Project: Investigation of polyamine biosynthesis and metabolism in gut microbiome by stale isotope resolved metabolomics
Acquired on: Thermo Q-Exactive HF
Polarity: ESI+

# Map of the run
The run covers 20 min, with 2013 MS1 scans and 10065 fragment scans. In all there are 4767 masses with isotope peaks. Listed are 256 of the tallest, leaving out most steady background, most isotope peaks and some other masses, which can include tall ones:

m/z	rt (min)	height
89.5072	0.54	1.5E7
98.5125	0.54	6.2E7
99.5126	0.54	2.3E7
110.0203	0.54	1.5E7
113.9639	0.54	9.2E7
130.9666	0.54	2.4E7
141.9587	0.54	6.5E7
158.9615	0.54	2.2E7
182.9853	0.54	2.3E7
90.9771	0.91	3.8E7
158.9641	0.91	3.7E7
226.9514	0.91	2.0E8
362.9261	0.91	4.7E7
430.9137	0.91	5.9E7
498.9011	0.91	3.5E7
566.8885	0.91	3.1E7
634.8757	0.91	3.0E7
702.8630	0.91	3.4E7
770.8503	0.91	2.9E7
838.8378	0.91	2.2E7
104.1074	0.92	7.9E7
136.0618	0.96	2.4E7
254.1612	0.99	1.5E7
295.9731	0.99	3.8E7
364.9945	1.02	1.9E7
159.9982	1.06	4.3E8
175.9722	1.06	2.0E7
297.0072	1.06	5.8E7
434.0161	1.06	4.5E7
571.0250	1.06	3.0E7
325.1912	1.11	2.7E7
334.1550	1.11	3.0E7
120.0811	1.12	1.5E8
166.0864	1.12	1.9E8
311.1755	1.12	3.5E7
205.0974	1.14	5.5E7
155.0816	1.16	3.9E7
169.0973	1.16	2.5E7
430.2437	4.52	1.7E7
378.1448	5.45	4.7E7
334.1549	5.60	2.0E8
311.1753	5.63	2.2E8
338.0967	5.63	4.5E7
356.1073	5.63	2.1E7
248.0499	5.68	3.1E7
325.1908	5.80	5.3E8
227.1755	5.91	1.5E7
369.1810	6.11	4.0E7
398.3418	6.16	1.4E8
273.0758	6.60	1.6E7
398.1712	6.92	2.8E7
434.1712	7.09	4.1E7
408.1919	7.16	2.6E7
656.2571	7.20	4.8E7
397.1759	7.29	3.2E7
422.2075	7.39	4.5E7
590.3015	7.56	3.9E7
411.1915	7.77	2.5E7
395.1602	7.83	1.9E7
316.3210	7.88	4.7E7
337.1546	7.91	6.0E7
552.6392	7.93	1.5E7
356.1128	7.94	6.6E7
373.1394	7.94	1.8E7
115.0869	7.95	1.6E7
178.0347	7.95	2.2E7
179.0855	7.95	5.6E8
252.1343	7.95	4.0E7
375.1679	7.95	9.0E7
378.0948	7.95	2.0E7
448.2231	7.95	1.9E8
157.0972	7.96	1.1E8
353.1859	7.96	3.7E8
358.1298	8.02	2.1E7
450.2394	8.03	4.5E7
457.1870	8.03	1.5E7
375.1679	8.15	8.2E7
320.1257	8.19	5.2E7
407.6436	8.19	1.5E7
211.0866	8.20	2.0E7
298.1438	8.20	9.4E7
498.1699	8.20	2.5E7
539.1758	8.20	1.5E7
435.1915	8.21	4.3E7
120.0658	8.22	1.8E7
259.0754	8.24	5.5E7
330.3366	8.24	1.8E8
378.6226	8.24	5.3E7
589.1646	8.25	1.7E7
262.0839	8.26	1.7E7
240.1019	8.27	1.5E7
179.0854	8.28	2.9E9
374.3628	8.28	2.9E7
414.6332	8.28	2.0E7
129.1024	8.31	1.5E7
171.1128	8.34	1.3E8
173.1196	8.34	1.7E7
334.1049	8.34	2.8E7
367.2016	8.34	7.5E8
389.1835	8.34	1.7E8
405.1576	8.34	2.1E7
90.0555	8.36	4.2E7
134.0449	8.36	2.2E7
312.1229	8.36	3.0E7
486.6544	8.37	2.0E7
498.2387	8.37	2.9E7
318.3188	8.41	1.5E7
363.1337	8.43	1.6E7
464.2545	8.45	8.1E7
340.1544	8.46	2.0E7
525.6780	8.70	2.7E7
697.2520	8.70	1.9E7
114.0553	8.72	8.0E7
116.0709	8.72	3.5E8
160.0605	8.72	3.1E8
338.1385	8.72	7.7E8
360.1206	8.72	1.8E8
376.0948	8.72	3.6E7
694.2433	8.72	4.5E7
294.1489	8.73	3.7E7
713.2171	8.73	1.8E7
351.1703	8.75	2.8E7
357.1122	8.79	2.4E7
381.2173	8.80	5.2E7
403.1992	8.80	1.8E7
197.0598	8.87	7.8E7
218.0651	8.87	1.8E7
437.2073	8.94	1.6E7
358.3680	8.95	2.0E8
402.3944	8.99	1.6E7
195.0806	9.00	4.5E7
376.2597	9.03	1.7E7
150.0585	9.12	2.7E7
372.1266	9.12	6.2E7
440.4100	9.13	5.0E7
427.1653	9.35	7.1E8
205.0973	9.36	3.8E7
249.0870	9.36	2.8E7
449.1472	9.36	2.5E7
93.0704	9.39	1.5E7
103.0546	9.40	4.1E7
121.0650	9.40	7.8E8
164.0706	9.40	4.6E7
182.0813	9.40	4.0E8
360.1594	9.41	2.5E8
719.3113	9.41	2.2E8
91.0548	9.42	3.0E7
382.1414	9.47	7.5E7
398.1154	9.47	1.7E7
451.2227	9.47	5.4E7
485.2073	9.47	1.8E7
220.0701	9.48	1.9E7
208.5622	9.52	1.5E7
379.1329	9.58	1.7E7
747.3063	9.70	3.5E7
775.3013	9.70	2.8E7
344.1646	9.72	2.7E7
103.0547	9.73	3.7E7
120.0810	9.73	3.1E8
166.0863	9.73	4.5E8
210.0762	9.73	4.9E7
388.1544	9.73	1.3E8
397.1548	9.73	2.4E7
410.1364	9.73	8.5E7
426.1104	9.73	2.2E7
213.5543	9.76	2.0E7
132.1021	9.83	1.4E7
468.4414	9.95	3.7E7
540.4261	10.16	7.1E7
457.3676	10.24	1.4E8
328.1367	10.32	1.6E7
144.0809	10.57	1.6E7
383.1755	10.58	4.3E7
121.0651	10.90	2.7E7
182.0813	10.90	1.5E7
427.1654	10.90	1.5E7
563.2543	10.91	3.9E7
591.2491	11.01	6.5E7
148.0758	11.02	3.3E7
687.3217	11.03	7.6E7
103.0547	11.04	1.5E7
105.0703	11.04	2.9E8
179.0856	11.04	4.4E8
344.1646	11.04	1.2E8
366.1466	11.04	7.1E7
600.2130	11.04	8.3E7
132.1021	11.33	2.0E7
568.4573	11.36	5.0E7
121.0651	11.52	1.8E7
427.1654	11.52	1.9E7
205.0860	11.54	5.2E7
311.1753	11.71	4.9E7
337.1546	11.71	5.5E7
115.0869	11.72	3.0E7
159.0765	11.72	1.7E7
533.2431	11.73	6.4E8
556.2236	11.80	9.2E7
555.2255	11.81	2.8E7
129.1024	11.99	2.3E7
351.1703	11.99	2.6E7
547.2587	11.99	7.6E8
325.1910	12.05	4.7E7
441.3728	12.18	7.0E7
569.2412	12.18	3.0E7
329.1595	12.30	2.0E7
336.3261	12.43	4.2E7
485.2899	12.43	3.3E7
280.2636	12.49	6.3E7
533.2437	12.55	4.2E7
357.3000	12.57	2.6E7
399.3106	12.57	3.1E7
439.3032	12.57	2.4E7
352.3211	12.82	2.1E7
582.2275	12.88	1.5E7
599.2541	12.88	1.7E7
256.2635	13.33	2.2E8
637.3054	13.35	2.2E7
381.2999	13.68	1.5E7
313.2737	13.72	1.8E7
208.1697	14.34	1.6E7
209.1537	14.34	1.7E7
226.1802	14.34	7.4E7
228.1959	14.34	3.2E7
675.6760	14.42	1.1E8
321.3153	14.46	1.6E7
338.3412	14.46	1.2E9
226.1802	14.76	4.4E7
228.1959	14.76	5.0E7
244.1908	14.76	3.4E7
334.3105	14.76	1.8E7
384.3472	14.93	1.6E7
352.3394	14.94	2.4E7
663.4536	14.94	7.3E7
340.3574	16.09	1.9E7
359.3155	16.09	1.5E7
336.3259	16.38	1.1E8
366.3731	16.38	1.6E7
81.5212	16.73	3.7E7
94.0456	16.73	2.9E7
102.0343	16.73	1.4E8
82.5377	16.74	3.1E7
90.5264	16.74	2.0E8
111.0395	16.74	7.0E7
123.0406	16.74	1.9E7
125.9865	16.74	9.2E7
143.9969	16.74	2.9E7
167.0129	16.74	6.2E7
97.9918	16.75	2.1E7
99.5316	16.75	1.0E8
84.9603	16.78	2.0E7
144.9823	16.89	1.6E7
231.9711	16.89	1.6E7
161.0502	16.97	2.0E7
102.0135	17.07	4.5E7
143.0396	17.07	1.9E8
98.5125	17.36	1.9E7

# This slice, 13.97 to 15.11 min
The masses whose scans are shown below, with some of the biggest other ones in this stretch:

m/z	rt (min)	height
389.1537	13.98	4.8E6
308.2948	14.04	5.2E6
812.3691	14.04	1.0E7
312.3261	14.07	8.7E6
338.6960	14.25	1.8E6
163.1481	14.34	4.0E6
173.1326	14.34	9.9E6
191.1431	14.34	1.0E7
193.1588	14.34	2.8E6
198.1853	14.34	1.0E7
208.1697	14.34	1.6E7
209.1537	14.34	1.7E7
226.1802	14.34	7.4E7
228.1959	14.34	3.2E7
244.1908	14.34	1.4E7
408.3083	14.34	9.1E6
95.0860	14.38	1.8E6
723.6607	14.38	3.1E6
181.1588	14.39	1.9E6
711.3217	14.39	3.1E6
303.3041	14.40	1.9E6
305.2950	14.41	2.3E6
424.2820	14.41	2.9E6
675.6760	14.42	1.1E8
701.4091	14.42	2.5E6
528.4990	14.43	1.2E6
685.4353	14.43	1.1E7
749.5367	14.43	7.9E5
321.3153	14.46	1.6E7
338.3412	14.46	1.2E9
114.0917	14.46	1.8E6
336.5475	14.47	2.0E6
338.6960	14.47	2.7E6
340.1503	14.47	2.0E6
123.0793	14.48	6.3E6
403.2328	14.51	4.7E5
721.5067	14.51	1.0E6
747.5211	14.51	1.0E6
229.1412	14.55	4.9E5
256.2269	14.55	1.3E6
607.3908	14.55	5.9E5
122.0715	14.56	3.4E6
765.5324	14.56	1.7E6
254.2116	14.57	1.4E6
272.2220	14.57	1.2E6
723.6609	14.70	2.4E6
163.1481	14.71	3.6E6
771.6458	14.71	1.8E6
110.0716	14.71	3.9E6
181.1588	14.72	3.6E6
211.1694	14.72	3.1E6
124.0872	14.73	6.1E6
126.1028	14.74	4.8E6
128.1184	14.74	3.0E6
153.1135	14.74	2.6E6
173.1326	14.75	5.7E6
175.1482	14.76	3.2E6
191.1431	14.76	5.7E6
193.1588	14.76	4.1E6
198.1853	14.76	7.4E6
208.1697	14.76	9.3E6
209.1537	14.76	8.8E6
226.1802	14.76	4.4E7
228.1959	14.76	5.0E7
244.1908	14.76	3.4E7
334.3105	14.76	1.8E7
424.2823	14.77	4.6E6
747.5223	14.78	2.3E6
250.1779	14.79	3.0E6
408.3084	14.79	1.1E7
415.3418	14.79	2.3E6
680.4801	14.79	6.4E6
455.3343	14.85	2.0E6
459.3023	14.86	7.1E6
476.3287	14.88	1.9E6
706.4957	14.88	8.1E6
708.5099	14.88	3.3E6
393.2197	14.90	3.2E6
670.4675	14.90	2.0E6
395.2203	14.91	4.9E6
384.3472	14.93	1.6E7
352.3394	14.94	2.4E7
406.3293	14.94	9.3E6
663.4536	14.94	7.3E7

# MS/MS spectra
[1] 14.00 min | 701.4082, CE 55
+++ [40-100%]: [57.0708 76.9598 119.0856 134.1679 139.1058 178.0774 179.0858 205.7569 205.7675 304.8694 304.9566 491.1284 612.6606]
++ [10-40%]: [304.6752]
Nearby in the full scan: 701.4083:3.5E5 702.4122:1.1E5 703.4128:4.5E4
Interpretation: Tentative composition C42H63KO4P+. This ion alone may not settle the call. Much of the strong signal is not assigned to this ion.

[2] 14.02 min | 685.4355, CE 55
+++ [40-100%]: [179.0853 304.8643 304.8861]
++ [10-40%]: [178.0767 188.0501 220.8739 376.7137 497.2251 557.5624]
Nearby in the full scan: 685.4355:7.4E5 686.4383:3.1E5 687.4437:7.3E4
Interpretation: The ion is C42H63NaO4P+. This ion alone may not settle the call. Much of the strong signal is not assigned to this ion.

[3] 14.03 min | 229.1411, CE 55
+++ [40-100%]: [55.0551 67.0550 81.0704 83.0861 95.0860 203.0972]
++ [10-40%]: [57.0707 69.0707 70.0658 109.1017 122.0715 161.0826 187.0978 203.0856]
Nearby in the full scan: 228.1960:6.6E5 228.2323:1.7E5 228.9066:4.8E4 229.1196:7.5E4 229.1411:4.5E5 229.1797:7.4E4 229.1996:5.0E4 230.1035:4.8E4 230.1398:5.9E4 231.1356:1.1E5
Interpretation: By mass alone: 122.0715 C6H8N3+, 70.0658 C4H8N+. Often a marker: 70.0658 (proline immonium); isomers are possible. No formula scored well. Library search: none.

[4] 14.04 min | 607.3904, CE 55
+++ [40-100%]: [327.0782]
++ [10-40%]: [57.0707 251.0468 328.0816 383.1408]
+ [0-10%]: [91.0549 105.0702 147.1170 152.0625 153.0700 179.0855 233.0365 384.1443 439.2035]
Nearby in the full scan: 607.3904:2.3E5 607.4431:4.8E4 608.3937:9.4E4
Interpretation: Likely formula C38H55O4P ([M+H]+, ion C38H56O4P+).

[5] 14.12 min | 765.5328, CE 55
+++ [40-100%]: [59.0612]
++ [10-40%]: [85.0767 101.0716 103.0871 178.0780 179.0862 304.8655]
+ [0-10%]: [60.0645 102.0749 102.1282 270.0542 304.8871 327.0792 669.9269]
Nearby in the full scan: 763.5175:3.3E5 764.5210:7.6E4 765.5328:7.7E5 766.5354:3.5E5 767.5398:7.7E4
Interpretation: By mass alone: 103.0871 C4H11N2O+, 102.1282 C6H16N+, 101.0716 C4H9N2O+, 85.0767 C4H9N2+. No formula scored well. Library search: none.

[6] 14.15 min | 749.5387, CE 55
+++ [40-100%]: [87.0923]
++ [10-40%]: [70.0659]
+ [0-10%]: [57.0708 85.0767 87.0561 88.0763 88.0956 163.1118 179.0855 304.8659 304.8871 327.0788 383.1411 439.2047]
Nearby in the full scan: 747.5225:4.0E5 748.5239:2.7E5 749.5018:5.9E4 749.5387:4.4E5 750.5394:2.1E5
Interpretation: By mass alone: 88.0763 C4H10NO+, 87.0923 C4H11N2+, 85.0767 C4H9N2+, 70.0659 C4H8N+. Often a marker: 70.0659 (proline immonium); isomers are possible. Formula candidates: C36H73N6O10+ 0.12. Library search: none.

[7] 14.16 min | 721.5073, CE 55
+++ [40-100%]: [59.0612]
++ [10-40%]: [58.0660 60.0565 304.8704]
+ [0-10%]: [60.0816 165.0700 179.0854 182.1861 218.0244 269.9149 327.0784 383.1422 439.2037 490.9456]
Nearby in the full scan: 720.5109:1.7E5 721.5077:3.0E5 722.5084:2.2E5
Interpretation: Tentative composition C44H70N2O4P+. This ion alone may not settle the call.
Fragment ions:
  m/z 58.0660 C3H8N+
  m/z 59.0612 C2H7N2+
  m/z 60.0816 C3H10N+

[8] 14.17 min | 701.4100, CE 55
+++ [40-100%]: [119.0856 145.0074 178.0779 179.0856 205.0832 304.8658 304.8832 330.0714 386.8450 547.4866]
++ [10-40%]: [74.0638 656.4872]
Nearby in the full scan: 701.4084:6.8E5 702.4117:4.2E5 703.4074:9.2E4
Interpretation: Tentative composition C42H63KO4P+. This ion alone may not settle the call. Much of the strong signal is not assigned to this ion.

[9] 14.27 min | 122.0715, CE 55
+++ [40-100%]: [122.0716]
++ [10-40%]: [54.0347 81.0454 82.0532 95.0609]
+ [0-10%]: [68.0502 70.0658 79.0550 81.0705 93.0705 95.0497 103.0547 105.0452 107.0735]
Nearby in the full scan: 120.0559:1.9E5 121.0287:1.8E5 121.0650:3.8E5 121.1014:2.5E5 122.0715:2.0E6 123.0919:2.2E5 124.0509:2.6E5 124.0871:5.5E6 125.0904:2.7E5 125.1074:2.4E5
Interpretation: The ion is C6H8N3+.
Fragment ions:
  m/z 54.0347 C3H4N+ (loss of C3H4N2)
  m/z 68.0502 C4H6N+ (loss of C2H2N2)
  m/z 81.0454 C4H5N2+ (loss of C2H3N)
  m/z 95.0609 C5H7N2+ (loss of HCN)
  m/z 105.0452 C6H5N2+ (loss of NH3)
  m/z 122.0716 C6H8N3+ (precursor)

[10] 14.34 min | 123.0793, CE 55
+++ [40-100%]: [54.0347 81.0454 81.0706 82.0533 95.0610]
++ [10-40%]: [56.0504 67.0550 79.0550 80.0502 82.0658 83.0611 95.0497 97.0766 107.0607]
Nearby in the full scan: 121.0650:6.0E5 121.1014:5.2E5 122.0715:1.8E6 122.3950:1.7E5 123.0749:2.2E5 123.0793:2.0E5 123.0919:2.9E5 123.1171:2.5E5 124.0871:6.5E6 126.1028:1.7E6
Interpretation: By mass alone: 107.0607 C6H7N2+, 95.0610 C5H7N2+, 95.0497 C6H7O+, 83.0611 C4H7N2+, 82.0658 C5H8N+, 81.0706 C6H9+, 81.0454 C4H5N2+, 80.0502 C5H6N+, 79.0550 C6H7+, 67.0550 C5H7+. No formula scored well. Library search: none. The spectrum may be mixed.

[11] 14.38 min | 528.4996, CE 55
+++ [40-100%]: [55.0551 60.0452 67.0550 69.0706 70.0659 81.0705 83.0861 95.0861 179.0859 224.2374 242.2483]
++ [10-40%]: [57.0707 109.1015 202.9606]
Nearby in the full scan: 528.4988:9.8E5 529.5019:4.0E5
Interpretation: Probably Cer 32:0;O3, C32H65NO4, as [M+H]+.
Fragment ions:
  m/z 55.0551 C4H7+
  m/z 57.0707 C4H9+
  m/z 60.0452 C2H6NO+
  m/z 67.0550 C5H7+
  m/z 69.0706 C5H9+
  m/z 70.0659 C4H8N+
  m/z 81.0705 C6H9+
  m/z 83.0861 C6H11+
  m/z 95.0861 C7H11+
  m/z 109.1015 C8H13+
  m/z 224.2374 C15H30N+
  m/z 242.2483 C15H32NO+

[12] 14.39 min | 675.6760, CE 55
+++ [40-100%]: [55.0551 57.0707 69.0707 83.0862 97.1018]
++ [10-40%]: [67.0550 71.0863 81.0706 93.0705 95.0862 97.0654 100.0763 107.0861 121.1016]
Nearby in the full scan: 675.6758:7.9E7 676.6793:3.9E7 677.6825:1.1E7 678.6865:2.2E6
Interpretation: The ion is C44H87N2O2+.
Fragment ions:
  m/z 55.0551 C4H7+
  m/z 57.0707 C4H9+
  m/z 67.0550 C5H7+
  m/z 69.0707 C5H9+
  m/z 71.0863 C5H11+
  m/z 81.0706 C6H9+
  m/z 83.0862 C6H11+
  m/z 93.0705 C7H9+
  m/z 95.0862 C7H11+
  m/z 97.0654 C6H9O+
  m/z 97.1018 C7H13+
  m/z 100.0763 C5H10NO+
  m/z 107.0861 C8H11+
  m/z 121.1016 C9H13+

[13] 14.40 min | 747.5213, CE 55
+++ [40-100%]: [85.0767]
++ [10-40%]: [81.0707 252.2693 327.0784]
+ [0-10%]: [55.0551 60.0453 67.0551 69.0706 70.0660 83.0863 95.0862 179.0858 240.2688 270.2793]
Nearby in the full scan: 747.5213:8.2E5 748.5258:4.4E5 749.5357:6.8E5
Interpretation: By mass alone: 95.0862 C7H11+, 85.0767 C4H9N2+, 83.0863 C6H11+, 81.0707 C6H9+, 69.0706 C5H9+. Formula candidates: C35H75N2O14+ 0.10. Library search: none.

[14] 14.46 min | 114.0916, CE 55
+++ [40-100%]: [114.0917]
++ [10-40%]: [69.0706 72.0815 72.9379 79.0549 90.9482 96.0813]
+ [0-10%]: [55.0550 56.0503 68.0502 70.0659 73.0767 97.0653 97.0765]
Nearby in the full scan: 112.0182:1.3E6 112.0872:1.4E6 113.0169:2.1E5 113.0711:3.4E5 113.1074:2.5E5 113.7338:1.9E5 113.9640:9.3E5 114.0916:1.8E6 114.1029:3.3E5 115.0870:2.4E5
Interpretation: Likely formula C6H11NO ([M+H]+, ion C6H12NO+).
Fragment ions:
  m/z 55.0550 C4H7+ (loss of C2H5NO)
  m/z 56.0503 C3H6N+ (loss of C3H6O)
  m/z 68.0502 C4H6N+ (loss of C2H6O)
  m/z 69.0706 C5H9+ (loss of CH3NO)
  m/z 70.0659 C4H8N+ (loss of C2H4O)
  m/z 72.0815 C4H10N+ (loss of C2H2O)
  m/z 79.0549 C6H7+ (loss of H2O + NH3)
  m/z 96.0813 C6H10N+ (loss of H2O)
  m/z 97.0653 C6H9O+ (loss of NH3)
  m/z 114.0917 C6H12NO+ (precursor)
Chance of each structure for C6H11NO [M+H]+:
  Caprolactam, OC1=NCCCCC1: 18%
  3-iminohexan-2-one, CCCC(=N)C(C)=O: 6%
  other: 76%

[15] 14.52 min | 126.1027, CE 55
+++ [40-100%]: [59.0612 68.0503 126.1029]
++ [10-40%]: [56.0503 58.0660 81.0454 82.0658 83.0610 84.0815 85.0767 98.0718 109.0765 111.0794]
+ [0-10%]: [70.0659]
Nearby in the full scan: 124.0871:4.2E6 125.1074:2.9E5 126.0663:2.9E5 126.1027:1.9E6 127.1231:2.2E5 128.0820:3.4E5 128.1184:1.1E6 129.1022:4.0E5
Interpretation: The ion is C6H12N3+.
Fragment ions:
  m/z 56.0503 C3H6N+ (loss of C3H6N2)
  m/z 58.0660 C3H8N+ (loss of C3H4N2)
  m/z 59.0612 C2H7N2+ (loss of C4H5N)
  m/z 68.0503 C4H6N+ (loss of C2H6N2)
  m/z 70.0659 C4H8N+ (loss of C2H4N2)
  m/z 81.0454 C4H5N2+ (loss of C2H7N)
  m/z 82.0658 C5H8N+ (loss of CH4N2)
  m/z 83.0610 C4H7N2+ (loss of C2H5N)
  m/z 84.0815 C5H10N+ (loss of CH2N2)
  m/z 85.0767 C4H9N2+ (loss of C2H3N)
  m/z 98.0718 C4H8N3+ (loss of C2H4)
  m/z 109.0765 C6H9N2+ (loss of NH3)
  m/z 126.1029 C6H12N3+ (precursor)

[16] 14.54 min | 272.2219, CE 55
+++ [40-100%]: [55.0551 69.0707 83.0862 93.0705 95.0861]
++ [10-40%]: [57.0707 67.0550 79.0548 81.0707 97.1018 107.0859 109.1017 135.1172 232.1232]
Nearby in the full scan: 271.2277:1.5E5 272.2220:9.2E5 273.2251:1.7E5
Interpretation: The ion is C15H30NO3+.
Fragment ions:
  m/z 55.0551 C4H7+
  m/z 57.0707 C4H9+
  m/z 67.0550 C5H7+
  m/z 69.0707 C5H9+
  m/z 79.0548 C6H7+
  m/z 81.0707 C6H9+
  m/z 83.0862 C6H11+
  m/z 93.0705 C7H9+
  m/z 95.0861 C7H11+
  m/z 97.1018 C7H13+
  m/z 107.0859 C8H11+
  m/z 109.1017 C8H13+
  m/z 135.1172 C10H15+

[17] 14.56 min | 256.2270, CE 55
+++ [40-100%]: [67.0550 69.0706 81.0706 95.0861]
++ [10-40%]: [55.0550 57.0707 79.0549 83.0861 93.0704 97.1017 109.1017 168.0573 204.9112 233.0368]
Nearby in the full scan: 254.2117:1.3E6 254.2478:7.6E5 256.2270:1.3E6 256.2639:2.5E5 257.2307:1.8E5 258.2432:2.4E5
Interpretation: The ion is C15H30NO2+.
Fragment ions:
  m/z 55.0550 C4H7+
  m/z 57.0707 C4H9+
  m/z 67.0550 C5H7+
  m/z 69.0706 C5H9+
  m/z 79.0549 C6H7+
  m/z 81.0706 C6H9+
  m/z 83.0861 C6H11+
  m/z 93.0704 C7H9+
  m/z 95.0861 C7H11+
  m/z 97.1017 C7H13+
  m/z 109.1017 C8H13+

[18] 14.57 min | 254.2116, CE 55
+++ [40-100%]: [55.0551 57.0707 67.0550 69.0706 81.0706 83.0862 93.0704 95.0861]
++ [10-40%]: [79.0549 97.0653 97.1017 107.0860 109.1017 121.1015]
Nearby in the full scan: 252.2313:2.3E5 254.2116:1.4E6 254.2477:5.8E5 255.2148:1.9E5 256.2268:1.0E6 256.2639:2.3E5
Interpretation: The ion is C15H28NO2+.
Fragment ions:
  m/z 55.0551 C4H7+
  m/z 57.0707 C4H9+
  m/z 67.0550 C5H7+
  m/z 69.0706 C5H9+
  m/z 79.0549 C6H7+
  m/z 81.0706 C6H9+
  m/z 83.0862 C6H11+
  m/z 93.0704 C7H9+
  m/z 95.0861 C7H11+
  m/z 97.0653 C6H9O+
  m/z 97.1017 C7H13+
  m/z 107.0860 C8H11+
  m/z 109.1017 C8H13+
  m/z 121.1015 C9H13+

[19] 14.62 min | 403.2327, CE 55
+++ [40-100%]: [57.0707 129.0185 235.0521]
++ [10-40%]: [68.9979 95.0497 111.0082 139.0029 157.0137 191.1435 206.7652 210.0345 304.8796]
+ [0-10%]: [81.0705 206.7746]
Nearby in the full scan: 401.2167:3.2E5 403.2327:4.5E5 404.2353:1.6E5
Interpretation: The ion is C20H35O8+.
Fragment ions:
  m/z 57.0707 C4H9+
  m/z 68.9979 C3HO2+
  m/z 81.0705 C6H9+
  m/z 95.0497 C6H7O+
  m/z 111.0082 C5H3O3+
  m/z 129.0185 C5H5O4+
  m/z 157.0137 C6H5O5+
  m/z 191.1435 C13H19O+

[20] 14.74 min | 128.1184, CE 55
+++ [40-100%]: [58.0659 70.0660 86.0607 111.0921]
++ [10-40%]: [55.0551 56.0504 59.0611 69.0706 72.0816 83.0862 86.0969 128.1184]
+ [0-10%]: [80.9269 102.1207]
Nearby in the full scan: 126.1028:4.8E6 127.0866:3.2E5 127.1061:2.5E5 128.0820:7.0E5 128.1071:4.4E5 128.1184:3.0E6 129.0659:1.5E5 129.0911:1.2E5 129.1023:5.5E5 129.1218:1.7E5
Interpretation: The ion is C6H14N3+.
Fragment ions:
  m/z 55.0551 C4H7+ (loss of C2H7N3)
  m/z 56.0504 C3H6N+ (loss of C3H8N2)
  m/z 58.0659 C3H8N+ (loss of C3H6N2)
  m/z 59.0611 C2H7N2+ (loss of C4H7N)
  m/z 69.0706 C5H9+ (loss of CH5N3)
  m/z 70.0660 C4H8N+ (loss of C2H6N2)
  m/z 72.0816 C4H10N+ (loss of C2H4N2)
  m/z 86.0969 C5H12N+ (loss of CH2N2)
  m/z 111.0921 C6H11N2+ (loss of NH3)
  m/z 128.1184 C6H14N3+ (precursor)
Chance of each structure for C6H13N3 [M+H]+:
  3-(3-aminopropylamino)propanenitrile, N#CCCNCCCN: 5%
  (2-methyl-1,4,5,6-tetrahydropyrimidin-6-yl)methanamine, CC1=NCCC(CN)N1: 5%
  other: 90%

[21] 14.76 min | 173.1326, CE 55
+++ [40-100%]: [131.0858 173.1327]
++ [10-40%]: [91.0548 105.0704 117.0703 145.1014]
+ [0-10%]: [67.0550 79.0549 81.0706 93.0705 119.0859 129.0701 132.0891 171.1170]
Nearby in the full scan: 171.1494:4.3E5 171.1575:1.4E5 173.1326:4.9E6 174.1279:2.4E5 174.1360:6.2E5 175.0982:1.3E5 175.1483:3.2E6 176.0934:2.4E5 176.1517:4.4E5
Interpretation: The ion is C13H17+.
Fragment ions:
  m/z 67.0550 C5H7+
  m/z 79.0549 C6H7+ (loss of C7H10)
  m/z 81.0706 C6H9+ (loss of C7H8)
  m/z 91.0548 C7H7+ (loss of C6H10)
  m/z 93.0705 C7H9+ (loss of C6H8)
  m/z 105.0704 C8H9+ (loss of C5H8)
  m/z 117.0703 C9H9+ (loss of C4H8)
  m/z 119.0859 C9H11+ (loss of C4H6)
  m/z 129.0701 C10H9+ (loss of C3H8)
  m/z 131.0858 C10H11+ (loss of C3H6)
  m/z 145.1014 C11H13+ (loss of C2H4)
  m/z 173.1327 C13H17+ (precursor)

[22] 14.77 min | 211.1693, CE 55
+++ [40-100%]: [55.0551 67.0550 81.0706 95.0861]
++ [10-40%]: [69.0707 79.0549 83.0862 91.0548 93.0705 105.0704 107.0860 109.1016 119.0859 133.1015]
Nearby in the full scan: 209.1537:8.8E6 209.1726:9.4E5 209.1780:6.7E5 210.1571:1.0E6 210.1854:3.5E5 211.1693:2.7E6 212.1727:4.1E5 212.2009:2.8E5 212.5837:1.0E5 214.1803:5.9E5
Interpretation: The ion is C13H23O2+.
Fragment ions:
  m/z 55.0551 C4H7+
  m/z 67.0550 C5H7+
  m/z 69.0707 C5H9+
  m/z 79.0549 C6H7+
  m/z 81.0706 C6H9+
  m/z 83.0862 C6H11+
  m/z 91.0548 C7H7+
  m/z 93.0705 C7H9+
  m/z 95.0861 C7H11+
  m/z 105.0704 C8H9+
  m/z 107.0860 C8H11+
  m/z 109.1016 C8H13+
  m/z 133.1015 C10H13+

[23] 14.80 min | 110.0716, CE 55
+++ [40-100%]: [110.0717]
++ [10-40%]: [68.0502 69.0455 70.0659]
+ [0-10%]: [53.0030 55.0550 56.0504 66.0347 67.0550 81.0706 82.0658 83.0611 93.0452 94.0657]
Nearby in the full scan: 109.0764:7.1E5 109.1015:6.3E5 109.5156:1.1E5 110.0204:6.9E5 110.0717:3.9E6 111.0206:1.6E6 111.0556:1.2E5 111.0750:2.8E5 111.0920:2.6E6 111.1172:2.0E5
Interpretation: The ion is C5H8N3+.
Fragment ions:
  m/z 55.0550 C4H7+ (loss of CHN3)
  m/z 56.0504 C3H6N+ (loss of C2H2N2)
  m/z 66.0347 C4H4N+ (loss of CH4N2)
  m/z 68.0502 C4H6N+ (loss of CH2N2)
  m/z 69.0455 C3H5N2+ (loss of C2H3N)
  m/z 70.0659 C4H8N+ (loss of CN2)
  m/z 83.0611 C4H7N2+ (loss of HCN)
  m/z 93.0452 C5H5N2+ (loss of NH3)
  m/z 110.0717 C5H8N3+ (precursor)

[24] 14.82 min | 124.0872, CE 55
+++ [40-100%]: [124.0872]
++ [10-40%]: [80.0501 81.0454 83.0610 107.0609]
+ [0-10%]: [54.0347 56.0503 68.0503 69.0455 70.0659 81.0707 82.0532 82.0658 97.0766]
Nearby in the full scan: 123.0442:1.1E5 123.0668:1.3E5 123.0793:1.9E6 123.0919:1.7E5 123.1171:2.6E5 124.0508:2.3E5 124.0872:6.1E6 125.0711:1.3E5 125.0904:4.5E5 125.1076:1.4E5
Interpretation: The ion is C6H10N3+.
Fragment ions:
  m/z 54.0347 C3H4N+ (loss of C3H6N2)
  m/z 56.0503 C3H6N+ (loss of C3H4N2)
  m/z 68.0503 C4H6N+ (loss of C2H4N2)
  m/z 69.0455 C3H5N2+ (loss of C3H5N)
  m/z 70.0659 C4H8N+ (loss of C2H2N2)
  m/z 80.0501 C5H6N+ (loss of CH4N2)
  m/z 81.0454 C4H5N2+ (loss of C2H5N)
  m/z 82.0658 C5H8N+ (loss of CH2N2)
  m/z 83.0610 C4H7N2+ (loss of C2H3N)
  m/z 97.0766 C5H9N2+ (loss of HCN)
  m/z 107.0609 C6H7N2+ (loss of NH3)
  m/z 124.0872 C6H10N3+ (precursor)

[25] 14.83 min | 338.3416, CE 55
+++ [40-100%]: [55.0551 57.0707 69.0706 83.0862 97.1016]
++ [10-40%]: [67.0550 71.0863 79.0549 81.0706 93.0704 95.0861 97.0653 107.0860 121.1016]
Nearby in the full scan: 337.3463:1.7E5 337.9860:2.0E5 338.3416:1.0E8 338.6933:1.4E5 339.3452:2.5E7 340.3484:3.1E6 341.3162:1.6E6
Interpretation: FA 22:1 amide, C22H43NO, [M+H]+ (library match).
Fragment ions:
  m/z 55.0551 C4H7+
  m/z 57.0707 C4H9+
  m/z 67.0550 C5H7+
  m/z 69.0706 C5H9+
  m/z 71.0863 C5H11+
  m/z 81.0706 C6H9+
  m/z 83.0862 C6H11+
  m/z 93.0704 C7H9+
  m/z 95.0861 C7H11+
  m/z 97.0653 C6H9O+
  m/z 97.1016 C7H13+
  m/z 107.0860 C8H11+
  m/z 121.1016 C9H13+

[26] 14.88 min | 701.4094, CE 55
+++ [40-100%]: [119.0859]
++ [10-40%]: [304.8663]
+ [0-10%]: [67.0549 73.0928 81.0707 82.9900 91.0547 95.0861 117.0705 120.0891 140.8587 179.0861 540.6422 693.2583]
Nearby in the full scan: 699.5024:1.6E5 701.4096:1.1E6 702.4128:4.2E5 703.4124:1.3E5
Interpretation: Likely formula C42H63O4P ([M+K]+, ion C42H63KO4P+). This ion alone may not settle the call.
Fragment ions:
  m/z 67.0549 C5H7+
  m/z 81.0707 C6H9+
  m/z 91.0547 C7H7+
  m/z 95.0861 C7H11+
  m/z 117.0705 C9H9+
  m/z 119.0859 C9H11+
  m/z 179.0861 C14H11+

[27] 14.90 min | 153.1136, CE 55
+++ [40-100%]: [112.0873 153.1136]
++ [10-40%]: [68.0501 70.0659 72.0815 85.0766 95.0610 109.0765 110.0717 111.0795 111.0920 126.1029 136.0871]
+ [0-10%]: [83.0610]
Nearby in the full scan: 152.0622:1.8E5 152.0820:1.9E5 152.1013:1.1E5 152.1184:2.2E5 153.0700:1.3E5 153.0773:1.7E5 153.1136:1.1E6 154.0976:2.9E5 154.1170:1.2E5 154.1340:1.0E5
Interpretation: The ion is C7H13N4+.
Fragment ions:
  m/z 68.0501 C4H6N+ (loss of C3H7N3)
  m/z 70.0659 C4H8N+ (loss of C3H5N3)
  m/z 72.0815 C4H10N+ (loss of C3H3N3)
  m/z 83.0610 C4H7N2+ (loss of C3H6N2)
  m/z 85.0766 C4H9N2+ (loss of C3H4N2)
  m/z 95.0610 C5H7N2+ (loss of C2H6N2)
  m/z 109.0765 C6H9N2+ (loss of CH4N2)
  m/z 110.0717 C5H8N3+ (loss of C2H5N)
  m/z 111.0920 C6H11N2+ (loss of CH2N2)
  m/z 112.0873 C5H10N3+ (loss of C2H3N)
  m/z 126.1029 C6H12N3+ (loss of HCN)
  m/z 136.0871 C7H10N3+ (loss of NH3)
  m/z 153.1136 C7H13N4+ (precursor)

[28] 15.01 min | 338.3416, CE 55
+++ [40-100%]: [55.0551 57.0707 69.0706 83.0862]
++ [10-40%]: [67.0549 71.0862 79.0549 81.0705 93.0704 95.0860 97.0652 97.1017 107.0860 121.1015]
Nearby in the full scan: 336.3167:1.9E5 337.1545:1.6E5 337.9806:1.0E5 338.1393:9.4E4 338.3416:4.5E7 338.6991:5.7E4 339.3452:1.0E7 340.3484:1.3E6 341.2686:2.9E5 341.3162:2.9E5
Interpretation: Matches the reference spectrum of FA 22:1 amide: C22H43NO, ion [M+H]+.
Fragment ions:
  m/z 55.0551 C4H7+
  m/z 57.0707 C4H9+
  m/z 67.0549 C5H7+
  m/z 69.0706 C5H9+
  m/z 71.0862 C5H11+
  m/z 81.0705 C6H9+
  m/z 83.0862 C6H11+
  m/z 93.0704 C7H9+
  m/z 95.0860 C7H11+
  m/z 97.0652 C6H9O+
  m/z 97.1017 C7H13+
  m/z 107.0860 C8H11+
  m/z 121.1015 C9H13+

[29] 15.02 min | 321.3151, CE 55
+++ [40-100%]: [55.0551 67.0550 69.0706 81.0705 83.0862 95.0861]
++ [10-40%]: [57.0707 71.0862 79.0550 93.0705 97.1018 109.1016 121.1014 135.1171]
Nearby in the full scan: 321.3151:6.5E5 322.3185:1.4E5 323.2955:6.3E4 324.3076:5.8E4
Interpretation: Likely formula C22H42O2 ([M+H-H2O]+, ion C22H41O+). Likely class: Fatty Acyls.
Fragment ions:
  m/z 55.0551 C4H7+
  m/z 57.0707 C4H9+
  m/z 67.0550 C5H7+
  m/z 69.0706 C5H9+
  m/z 71.0862 C5H11+
  m/z 79.0550 C6H7+
  m/z 81.0705 C6H9+
  m/z 83.0862 C6H11+
  m/z 93.0705 C7H9+
  m/z 95.0861 C7H11+
  m/z 97.1018 C7H13+
  m/z 109.1016 C8H13+
  m/z 121.1014 C9H13+
  m/z 135.1171 C10H15+

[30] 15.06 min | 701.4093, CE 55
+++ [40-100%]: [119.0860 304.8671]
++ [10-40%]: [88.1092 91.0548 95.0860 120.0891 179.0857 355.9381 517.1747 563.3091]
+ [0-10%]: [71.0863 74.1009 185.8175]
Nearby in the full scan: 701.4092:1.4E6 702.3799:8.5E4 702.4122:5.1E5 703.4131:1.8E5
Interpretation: Likely formula C42H63O4P ([M+K]+, ion C42H63KO4P+). This ion alone may not settle the call.
Fragment ions:
  m/z 71.0863 C5H11+
  m/z 91.0548 C7H7+
  m/z 95.0860 C7H11+
  m/z 119.0860 C9H11+
  m/z 179.0857 C14H11+
  m/z 563.3091 C33H49KO3P+

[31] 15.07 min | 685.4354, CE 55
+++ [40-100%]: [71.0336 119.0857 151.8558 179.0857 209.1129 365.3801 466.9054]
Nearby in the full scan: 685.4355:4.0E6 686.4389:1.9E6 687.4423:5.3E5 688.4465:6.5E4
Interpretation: Elutes with scan 26, and together they fit one molecule, C42H63O4P, as [M+K]+ there and [M+Na]+ here. That would make the ion C42H63NaO4P+.

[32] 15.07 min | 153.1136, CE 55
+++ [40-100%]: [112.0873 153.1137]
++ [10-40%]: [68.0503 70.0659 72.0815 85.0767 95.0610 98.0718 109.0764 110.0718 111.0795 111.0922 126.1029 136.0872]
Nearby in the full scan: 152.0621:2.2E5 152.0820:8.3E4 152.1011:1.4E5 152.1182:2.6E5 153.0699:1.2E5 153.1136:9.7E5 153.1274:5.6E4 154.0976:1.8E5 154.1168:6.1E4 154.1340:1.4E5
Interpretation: The ion is C7H13N4+.
Fragment ions:
  m/z 68.0503 C4H6N+ (loss of C3H7N3)
  m/z 70.0659 C4H8N+ (loss of C3H5N3)
  m/z 72.0815 C4H10N+ (loss of C3H3N3)
  m/z 85.0767 C4H9N2+ (loss of C3H4N2)
  m/z 95.0610 C5H7N2+ (loss of C2H6N2)
  m/z 98.0718 C4H8N3+ (loss of C3H5N)
  m/z 109.0764 C6H9N2+ (loss of CH4N2)
  m/z 110.0718 C5H8N3+ (loss of C2H5N)
  m/z 111.0922 C6H11N2+ (loss of CH2N2)
  m/z 112.0873 C5H10N3+ (loss of C2H3N)
  m/z 126.1029 C6H12N3+ (loss of HCN)
  m/z 136.0872 C7H10N3+ (loss of NH3)
  m/z 153.1137 C7H13N4+ (precursor)

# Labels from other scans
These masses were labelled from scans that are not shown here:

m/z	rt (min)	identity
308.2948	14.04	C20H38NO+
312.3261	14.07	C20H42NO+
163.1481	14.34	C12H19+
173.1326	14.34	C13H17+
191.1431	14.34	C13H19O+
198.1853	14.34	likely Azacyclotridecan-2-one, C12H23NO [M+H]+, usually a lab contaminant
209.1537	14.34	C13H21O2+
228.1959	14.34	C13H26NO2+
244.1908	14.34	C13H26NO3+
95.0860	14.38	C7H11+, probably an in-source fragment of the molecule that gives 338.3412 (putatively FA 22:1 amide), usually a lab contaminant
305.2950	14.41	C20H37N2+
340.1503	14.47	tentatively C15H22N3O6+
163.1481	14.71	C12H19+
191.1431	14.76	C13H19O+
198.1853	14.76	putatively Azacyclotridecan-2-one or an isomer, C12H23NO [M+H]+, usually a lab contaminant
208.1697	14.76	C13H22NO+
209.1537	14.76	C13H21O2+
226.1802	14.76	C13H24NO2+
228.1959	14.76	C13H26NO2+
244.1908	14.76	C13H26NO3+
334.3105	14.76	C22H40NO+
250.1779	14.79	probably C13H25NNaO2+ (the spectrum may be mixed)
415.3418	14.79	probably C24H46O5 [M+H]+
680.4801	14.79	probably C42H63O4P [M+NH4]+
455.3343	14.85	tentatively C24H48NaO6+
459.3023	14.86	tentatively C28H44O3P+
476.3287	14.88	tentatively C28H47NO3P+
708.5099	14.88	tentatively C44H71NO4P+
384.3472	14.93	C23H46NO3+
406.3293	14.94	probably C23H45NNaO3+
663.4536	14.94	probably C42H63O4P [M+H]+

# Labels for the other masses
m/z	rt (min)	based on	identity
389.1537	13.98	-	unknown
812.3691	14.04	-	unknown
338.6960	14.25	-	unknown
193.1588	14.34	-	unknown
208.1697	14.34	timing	probably [M+H-2H2O]+ of the molecule that gives 244.1908 (C13H25NO3)
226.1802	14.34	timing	probably [M+H-H2O]+ of the molecule that gives 244.1908 (C13H25NO3)
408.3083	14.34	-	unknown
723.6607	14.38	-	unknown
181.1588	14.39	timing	probably [M+H-NH3]+ of the molecule that gives 198.1853 (likely Azacyclotridecan-2-one), usually a lab contaminant
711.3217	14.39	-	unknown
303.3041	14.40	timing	probably [M+H-2H2O]+ of the molecule that gives 321.3153 (C22H42O2)
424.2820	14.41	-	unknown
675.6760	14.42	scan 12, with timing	probably [2M+H]+ of the molecule that gives 338.3412 (putatively FA 22:1 amide), usually a lab contaminant
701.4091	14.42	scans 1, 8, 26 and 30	probably C42H63O4P [M+K]+
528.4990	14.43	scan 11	likely Cer 32:0;O3, C32H65NO4 [M+H]+
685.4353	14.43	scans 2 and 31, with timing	probably [M+Na]+ of the molecule that gives 701.4091 (C42H63O4P)
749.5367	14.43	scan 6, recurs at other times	unknown (perhaps background, or a peak's tail)
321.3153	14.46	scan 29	probably C22H42O2 [M+H-H2O]+
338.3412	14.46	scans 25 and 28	putatively FA 22:1 amide, C22H43NO [M+H]+, usually a lab contaminant
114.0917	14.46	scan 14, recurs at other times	probably C6H11NO [M+H]+ (perhaps background, or a peak's tail)
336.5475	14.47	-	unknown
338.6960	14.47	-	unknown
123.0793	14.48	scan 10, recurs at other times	unknown (perhaps background, or a peak's tail)
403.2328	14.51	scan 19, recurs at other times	C20H35O8+ (perhaps background, or a peak's tail)
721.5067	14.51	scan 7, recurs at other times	tentatively C44H70N2O4P+ (perhaps background, or a peak's tail)
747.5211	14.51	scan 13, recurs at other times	unknown (perhaps background, or a peak's tail)
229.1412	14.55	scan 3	unknown
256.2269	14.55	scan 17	C15H30NO2+
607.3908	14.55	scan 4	probably C38H55O4P [M+H]+
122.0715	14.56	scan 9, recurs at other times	C6H8N3+ (perhaps background, or a peak's tail)
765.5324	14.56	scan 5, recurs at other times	unknown (perhaps background, or a peak's tail)
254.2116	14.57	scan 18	C15H28NO2+
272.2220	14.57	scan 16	C15H30NO3+
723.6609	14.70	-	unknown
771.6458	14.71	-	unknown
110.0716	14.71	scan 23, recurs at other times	C5H8N3+ (perhaps background, or a peak's tail)
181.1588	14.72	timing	probably [M+H-NH3]+ of the molecule that gives 198.1853 (putatively Azacyclotridecan-2-one or an isomer), usually a lab contaminant
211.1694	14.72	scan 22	C13H23O2+
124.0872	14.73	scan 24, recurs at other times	C6H10N3+ (perhaps background, or a peak's tail)
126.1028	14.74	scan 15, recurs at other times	C6H12N3+ (perhaps background, or a peak's tail)
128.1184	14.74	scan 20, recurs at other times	C6H14N3+ (perhaps background, or a peak's tail)
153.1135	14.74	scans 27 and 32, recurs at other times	C7H13N4+ (perhaps background, or a peak's tail)
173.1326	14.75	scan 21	C13H17+
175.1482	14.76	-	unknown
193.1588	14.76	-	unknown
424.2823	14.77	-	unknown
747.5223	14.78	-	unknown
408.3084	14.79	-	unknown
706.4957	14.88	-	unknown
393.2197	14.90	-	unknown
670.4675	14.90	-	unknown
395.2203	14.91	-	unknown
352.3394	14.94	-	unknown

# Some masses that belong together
- At 14.34 min, 2 masses probably come from one molecule, likely Azacyclotridecan-2-one (C12H23NO), usually a lab contaminant: 198.1853 [M+H]+ and 181.1588 [M+H-NH3]+.
- At 14.34 min, 3 masses probably come from one molecule, C13H25NO3: 244.1908 [M+H]+, 226.1802 [M+H-H2O]+ and 208.1697 [M+H-2H2O]+.
- At 14.42 min, 2 masses probably come from one molecule, C42H63O4P: 701.4091 [M+K]+ and 685.4353 [M+Na]+.
- At 14.46 min, 3 masses probably come from one molecule, putatively FA 22:1 amide (C22H43NO), usually a lab contaminant: 338.3412 [M+H]+, 675.6760 [2M+H]+ and 95.0860 fragment.
- At 14.46 min, 2 masses probably come from one molecule, C22H42O2: 321.3153 [M+H-H2O]+ and 303.3041 [M+H-2H2O]+.
- At 14.76 min, 2 masses probably come from one molecule, putatively Azacyclotridecan-2-one or an isomer (C12H23NO), usually a lab contaminant: 198.1853 [M+H]+ and 181.1588 [M+H-NH3]+.